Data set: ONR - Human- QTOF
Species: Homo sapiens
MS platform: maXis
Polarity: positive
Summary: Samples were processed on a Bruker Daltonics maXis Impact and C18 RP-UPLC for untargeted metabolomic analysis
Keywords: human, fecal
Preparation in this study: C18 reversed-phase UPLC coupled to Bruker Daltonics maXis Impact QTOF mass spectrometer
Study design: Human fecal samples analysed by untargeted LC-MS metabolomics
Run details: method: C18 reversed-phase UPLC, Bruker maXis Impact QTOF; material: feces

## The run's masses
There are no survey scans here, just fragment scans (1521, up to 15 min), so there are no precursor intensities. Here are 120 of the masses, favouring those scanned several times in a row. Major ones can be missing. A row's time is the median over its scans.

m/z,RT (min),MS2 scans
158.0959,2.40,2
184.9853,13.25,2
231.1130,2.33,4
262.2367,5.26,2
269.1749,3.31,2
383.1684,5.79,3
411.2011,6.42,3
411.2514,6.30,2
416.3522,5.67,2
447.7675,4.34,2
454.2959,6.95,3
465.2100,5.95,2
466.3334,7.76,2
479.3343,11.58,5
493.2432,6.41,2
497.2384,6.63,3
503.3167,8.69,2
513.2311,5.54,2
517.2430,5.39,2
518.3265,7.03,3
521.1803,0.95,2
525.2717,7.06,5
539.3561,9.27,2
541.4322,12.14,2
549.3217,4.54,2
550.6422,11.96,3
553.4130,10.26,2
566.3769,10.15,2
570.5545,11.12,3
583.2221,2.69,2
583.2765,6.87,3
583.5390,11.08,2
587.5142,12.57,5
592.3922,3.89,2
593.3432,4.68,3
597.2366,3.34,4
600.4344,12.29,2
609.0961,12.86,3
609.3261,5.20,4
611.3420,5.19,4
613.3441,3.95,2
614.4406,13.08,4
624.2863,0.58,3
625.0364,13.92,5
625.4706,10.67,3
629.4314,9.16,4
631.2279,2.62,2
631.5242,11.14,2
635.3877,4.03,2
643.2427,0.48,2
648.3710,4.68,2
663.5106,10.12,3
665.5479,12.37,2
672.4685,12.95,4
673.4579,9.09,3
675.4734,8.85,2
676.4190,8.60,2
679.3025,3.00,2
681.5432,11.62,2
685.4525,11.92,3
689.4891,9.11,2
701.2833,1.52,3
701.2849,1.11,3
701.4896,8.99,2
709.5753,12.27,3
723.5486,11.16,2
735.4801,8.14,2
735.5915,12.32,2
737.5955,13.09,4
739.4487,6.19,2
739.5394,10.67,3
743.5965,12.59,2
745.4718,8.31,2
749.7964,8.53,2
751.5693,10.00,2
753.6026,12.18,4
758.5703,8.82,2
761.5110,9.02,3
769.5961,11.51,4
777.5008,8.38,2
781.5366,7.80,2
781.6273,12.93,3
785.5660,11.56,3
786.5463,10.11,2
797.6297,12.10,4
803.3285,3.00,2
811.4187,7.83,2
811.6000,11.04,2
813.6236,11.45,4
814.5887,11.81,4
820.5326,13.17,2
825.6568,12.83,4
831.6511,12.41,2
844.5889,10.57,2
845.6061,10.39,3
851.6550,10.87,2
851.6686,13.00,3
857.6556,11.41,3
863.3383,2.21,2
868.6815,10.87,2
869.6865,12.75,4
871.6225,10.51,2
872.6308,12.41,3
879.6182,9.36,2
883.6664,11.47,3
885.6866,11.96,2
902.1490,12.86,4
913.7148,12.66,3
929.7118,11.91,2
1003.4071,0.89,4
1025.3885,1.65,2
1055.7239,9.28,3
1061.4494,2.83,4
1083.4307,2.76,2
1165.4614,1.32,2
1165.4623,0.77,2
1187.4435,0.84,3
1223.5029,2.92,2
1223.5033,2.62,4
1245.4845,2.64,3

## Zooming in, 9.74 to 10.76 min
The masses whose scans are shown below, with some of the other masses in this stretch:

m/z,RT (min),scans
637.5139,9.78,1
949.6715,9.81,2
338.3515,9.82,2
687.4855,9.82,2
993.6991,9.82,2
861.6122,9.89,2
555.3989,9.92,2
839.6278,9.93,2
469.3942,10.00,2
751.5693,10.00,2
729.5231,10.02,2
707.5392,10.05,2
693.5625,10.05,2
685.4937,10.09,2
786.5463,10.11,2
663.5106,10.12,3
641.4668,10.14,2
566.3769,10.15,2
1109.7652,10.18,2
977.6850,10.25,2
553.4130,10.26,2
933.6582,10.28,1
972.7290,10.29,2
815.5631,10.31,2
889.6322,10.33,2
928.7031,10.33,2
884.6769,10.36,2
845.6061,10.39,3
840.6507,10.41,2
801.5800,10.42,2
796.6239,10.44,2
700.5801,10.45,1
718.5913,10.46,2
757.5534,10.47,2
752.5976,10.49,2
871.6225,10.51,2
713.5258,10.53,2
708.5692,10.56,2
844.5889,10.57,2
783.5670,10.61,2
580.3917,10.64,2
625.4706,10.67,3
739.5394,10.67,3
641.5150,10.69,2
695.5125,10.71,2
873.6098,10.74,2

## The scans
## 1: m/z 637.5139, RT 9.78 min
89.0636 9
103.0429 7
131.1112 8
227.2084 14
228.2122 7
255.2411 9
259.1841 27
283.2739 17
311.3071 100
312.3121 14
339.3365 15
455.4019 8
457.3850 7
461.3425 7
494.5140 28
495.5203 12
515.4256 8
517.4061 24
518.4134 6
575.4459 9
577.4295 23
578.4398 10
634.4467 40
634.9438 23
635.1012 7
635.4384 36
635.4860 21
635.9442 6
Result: No confident match or formula.

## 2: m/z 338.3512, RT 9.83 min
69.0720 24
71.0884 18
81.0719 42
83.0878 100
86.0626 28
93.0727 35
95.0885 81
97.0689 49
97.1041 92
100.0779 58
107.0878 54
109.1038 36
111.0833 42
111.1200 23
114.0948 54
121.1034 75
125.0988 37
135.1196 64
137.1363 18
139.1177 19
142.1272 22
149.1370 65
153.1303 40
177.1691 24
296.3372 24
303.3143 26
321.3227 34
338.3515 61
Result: Neutral losses: NH3 to 321.3227, H2O + NH3 to 303.3143, C2H2O to 296.3372. Low-mass fragments fit 81.0719 C6H9+.

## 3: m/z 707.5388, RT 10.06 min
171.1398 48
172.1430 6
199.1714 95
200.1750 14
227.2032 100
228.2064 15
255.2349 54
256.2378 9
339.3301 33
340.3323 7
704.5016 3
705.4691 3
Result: Assigned product ions: 255.2349 C16H31O2+, 227.2032 C14H27O2+, 199.1714 C12H23O2+, 171.1398 C10H19O2+. Best ion formula, uncertain: C38H75O11+.
Structure candidates for C38H74O11 [M+H]+, most likely first:
CCCCCCCCCCCCCC(=O)OCCOCCOCCOCCOCCOCCOCCOCCOC(=O)CCCCCCC (in silico) (14%)
other (86%)

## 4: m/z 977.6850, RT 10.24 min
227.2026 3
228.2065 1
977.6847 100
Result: Ion C50H98NaO16+, likely [M+Na]+ of C50H98O16; structure open. Another ion of the same compound would help confirm this.

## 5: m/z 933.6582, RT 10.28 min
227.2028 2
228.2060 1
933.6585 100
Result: Best ion formula, uncertain: C48H94NaO15+. Another ion of the same compound would help confirm this.

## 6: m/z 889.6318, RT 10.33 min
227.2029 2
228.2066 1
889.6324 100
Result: Ion C46H90NaO14+, likely [M+Na]+ of C46H90O14; structure open. Another ion of the same compound would help confirm this.

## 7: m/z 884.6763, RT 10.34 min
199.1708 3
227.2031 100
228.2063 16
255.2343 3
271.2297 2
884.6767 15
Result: Comes out with scan 6, and together they fit one molecule, C46H90O14, as [M+Na]+ there and [M+NH4]+ here. That would make the ion C46H94NO14+.
Structure candidates for C46H90O14 [M+NH4]+, most likely first:
CCCCCCCCCCCC(=O)OCCOCCOCCOCCOCCOCCOCCOCCOCCOCCOCCOC(=O)CCCCCCCCCCC (21%)
CCCCCCCCCCCCCC(=O)OCCOCCOCCOCCOCCOCCOCCOCCOCCOCCOCCOC(=O)CCCCCCCCC (in silico) (4%)
other (75%)

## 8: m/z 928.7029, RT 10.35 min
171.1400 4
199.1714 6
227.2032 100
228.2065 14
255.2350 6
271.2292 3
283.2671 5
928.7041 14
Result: Best ion formula, uncertain: C48H98NO15+. A better scan would help confirm this.
Structure candidates for C48H94O15 [M+NH4]+, most likely first:
CCCCCCCCCCCC(=O)OCCOCCOCCOCCOCCOCCOCCOCCOCCOCCOCCOCCOC(=O)CCCCCCCCCCC (26%)
other (74%)

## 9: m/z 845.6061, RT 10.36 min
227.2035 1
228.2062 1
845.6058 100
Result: Best ion formula, uncertain: C44H86NaO13+. Another ion of the same compound would help confirm this.

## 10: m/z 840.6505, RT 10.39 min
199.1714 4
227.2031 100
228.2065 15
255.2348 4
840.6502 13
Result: Fragment formulas: 255.2348 C16H31O2+, 227.2031 C14H27O2+, 199.1714 C12H23O2+. [M+NH4]+ of C44H86O13; probably CCCCCCCCCCCC(=O)OCCOCCOCCOCCOCCOCCOCCOCCOCCOCCOC(=O)CCCCCCCCCCC or a near isomer.

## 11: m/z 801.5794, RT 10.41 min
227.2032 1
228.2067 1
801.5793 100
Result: Ion C42H82NaO12+, likely [M+Na]+ of C42H82O12; structure open. Another ion of the same compound would help confirm this.

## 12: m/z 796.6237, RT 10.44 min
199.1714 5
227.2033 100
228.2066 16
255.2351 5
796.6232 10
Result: Appears at about the same time as scan 11, and the two masses fit one molecule, C42H82O12, as [M+Na]+ there and [M+NH4]+ here. Peaks explained: 255.2351 C16H31O2+, 227.2033 C14H27O2+, 199.1714 C12H23O2+. [M+NH4]+ of C42H82O12; a weak lead is CCCCCCCCCCCC(=O)OCCOCCOCCOCCOCCOCCOCCOCCOCCOC(=O)CCCCCCCCCCC or something close to it.

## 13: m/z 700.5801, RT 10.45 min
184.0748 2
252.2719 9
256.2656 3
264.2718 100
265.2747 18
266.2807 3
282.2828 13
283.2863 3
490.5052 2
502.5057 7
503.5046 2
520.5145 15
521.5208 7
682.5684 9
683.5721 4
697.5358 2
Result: Neutral losses: C6H12O6 to 520.5145. Fragments: 520.5145 C34H66NO2+, 282.2828 C18H36NO+, 264.2718 C18H34N+. A weak lead: HexCer 34:1;O2, C40H77NO8, [M+H]+.

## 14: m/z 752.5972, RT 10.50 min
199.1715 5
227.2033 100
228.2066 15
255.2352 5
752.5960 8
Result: Assigned ions: 255.2352 C16H31O2+, 227.2033 C14H27O2+, 199.1715 C12H23O2+. [M+NH4]+ of C40H78O11; probably CCCCCCCCCCCC(=O)OCCOCCOCCOCCOCCOCCOCCOCCOC(=O)CCCCCCCCCCC or a near isomer. Class: Glycerolipids.

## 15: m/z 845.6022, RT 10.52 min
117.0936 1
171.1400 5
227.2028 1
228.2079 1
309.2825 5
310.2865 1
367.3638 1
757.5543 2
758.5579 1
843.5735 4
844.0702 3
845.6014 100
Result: Comes out with scan 10, and together they fit one molecule, C44H86O13, as [M+NH4]+ there and [M+Na]+ here. So this ion is probably C44H86NaO13+.

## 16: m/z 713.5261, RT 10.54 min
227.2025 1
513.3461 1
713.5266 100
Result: Ion C38H74NaO10+, likely [M+Na]+ of C38H74O10; structure open. Class: Glycerolipids. Another ion of the same compound would help confirm this.

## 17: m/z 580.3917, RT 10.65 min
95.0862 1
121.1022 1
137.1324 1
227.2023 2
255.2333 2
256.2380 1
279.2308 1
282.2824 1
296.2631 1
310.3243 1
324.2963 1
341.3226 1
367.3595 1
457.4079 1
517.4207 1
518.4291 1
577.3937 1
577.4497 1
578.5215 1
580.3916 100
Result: Low-mass fragments fit 121.1022 C9H13+, 95.0862 C7H11+. Formula candidates: C29H60NO6P2+, score 0.18.

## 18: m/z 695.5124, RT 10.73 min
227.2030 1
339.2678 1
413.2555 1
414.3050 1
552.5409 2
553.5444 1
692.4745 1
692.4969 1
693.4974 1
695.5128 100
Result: Reads as inorganic or metal-containing ion.

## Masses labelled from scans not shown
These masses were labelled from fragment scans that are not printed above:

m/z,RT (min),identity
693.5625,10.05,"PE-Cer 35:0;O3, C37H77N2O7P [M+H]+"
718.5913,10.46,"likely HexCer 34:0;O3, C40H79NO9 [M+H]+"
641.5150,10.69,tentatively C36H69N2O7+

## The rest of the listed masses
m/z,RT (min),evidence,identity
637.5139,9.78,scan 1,unlabelled
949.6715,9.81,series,"probably a PEG-type polymer or detergent, in a series 44.026 Da apart in neutral mass"
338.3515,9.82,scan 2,unlabelled
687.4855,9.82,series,"probably a PEG-type polymer or detergent, in a series 44.026 Da apart in neutral mass"
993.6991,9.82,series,"probably a PEG-type polymer or detergent, in a series 44.026 Da apart in neutral mass"
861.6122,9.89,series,"probably a PEG-type polymer or detergent, in a series 44.026 Da apart in neutral mass"
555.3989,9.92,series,"probably a PEG-type polymer or detergent, in a series 44.026 Da apart in neutral mass"
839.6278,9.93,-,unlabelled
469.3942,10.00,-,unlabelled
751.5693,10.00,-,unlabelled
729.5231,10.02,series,"probably a PEG-type polymer or detergent, in a series 44.026 Da apart in neutral mass"
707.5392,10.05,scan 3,tentatively C38H75O11+
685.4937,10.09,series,"probably a PEG-type polymer or detergent, in a series 44.026 Da apart in neutral mass"
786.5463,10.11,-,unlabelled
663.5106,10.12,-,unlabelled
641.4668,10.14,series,"probably a PEG-type polymer or detergent, in a series 44.026 Da apart in neutral mass"
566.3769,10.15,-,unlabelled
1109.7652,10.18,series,"probably a PEG-type polymer or detergent, in a series 44.026 Da apart in neutral mass"
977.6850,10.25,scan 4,"probably C50H98O16 [M+Na]+, in a PEG-type series, so probably a contaminant"
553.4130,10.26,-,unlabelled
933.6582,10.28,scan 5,"tentatively C48H94NaO15+, in a PEG-type series, so probably a contaminant"
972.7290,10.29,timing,"probably [M+NH4]+ of the molecule that gives 977.6850 (C50H98O16), in a PEG-type series, so probably a contaminant"
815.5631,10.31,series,"probably a PEG-type polymer or detergent, in a series 44.026 Da apart in neutral mass"
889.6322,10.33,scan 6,"probably C46H90O14 [M+Na]+, in a PEG-type series, so probably a contaminant"
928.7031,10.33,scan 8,tentatively C48H98NO15+
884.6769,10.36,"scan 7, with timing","probably [M+NH4]+ of the molecule that gives 889.6322 (C46H90O14), in a PEG-type series, so probably a contaminant"
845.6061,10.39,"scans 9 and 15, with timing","probably [M+Na]+ of the molecule that gives 840.6507 (C44H86O13), usually a lab contaminant"
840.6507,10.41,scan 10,"likely CCCCCCCCCCCC(=O)OCCOCCOCCOCCOCCOCCOCCOCCOCCOCCOC(=O)CCCCCCCCCCC or an isomer, C44H86O13 [M+NH4]+, usually a lab contaminant"
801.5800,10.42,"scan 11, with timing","probably [M+Na]+ of the molecule that gives 796.6239 (C42H82O12), usually a lab contaminant"
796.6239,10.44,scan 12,"tentatively CCCCCCCCCCCC(=O)OCCOCCOCCOCCOCCOCCOCCOCCOCCOC(=O)CCCCCCCCCCC or an isomer, C42H82O12 [M+NH4]+, usually a lab contaminant"
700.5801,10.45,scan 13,"tentatively HexCer 34:1;O2, C40H77NO8 [M+H]+"
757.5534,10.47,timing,"probably [M+Na]+ of the molecule that gives 752.5976 (C40H78O11), usually a lab contaminant"
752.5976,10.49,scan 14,"likely CCCCCCCCCCCC(=O)OCCOCCOCCOCCOCCOCCOCCOCCOC(=O)CCCCCCCCCCC or an isomer, C40H78O11 [M+NH4]+, usually a lab contaminant"
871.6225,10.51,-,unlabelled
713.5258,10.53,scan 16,"probably C38H74O10 [M+Na]+, in a PEG-type series, so probably a contaminant"
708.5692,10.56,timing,"probably [M+NH4]+ of the molecule that gives 713.5258 (C38H74O10), in a PEG-type series, so probably a contaminant"
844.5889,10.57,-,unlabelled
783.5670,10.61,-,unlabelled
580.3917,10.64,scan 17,unlabelled
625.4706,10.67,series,"probably a PEG-type polymer or detergent, in a series 44.026 Da apart in neutral mass"
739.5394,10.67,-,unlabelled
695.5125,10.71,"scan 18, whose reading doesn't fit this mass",unlabelled
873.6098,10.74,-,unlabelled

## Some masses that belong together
- At 10.25 min, 2 masses probably come from one molecule, C50H98O16, in a PEG-type series, so probably a contaminant: 977.6850 [M+Na]+ and 972.7290 [M+NH4]+.
- At 10.33 min, 2 masses probably come from one molecule, C46H90O14, in a PEG-type series, so probably a contaminant: 889.6322 [M+Na]+ and 884.6769 [M+NH4]+.
- At 10.41 min, 2 masses probably come from one molecule, likely CCCCCCCCCCCC(=O)OCCOCCOCCOCCOCCOCCOCCOCCOCCOCCOC(=O)CCCCCCCCCCC or an isomer (C44H86O13), usually a lab contaminant: 840.6507 [M+NH4]+ and 845.6061 [M+Na]+.
- At 10.44 min, 2 masses probably come from one molecule, tentatively CCCCCCCCCCCC(=O)OCCOCCOCCOCCOCCOCCOCCOCCOCCOC(=O)CCCCCCCCCCC or an isomer (C42H82O12), usually a lab contaminant: 796.6239 [M+NH4]+ and 801.5800 [M+Na]+.
- At 10.49 min, 2 masses probably come from one molecule, likely CCCCCCCCCCCC(=O)OCCOCCOCCOCCOCCOCCOCCOCCOC(=O)CCCCCCCCCCC or an isomer (C40H78O11), usually a lab contaminant: 752.5976 [M+NH4]+ and 757.5534 [M+Na]+.
- At 10.53 min, 2 masses probably come from one molecule, C38H74O10, in a PEG-type series, so probably a contaminant: 713.5258 [M+Na]+ and 708.5692 [M+NH4]+.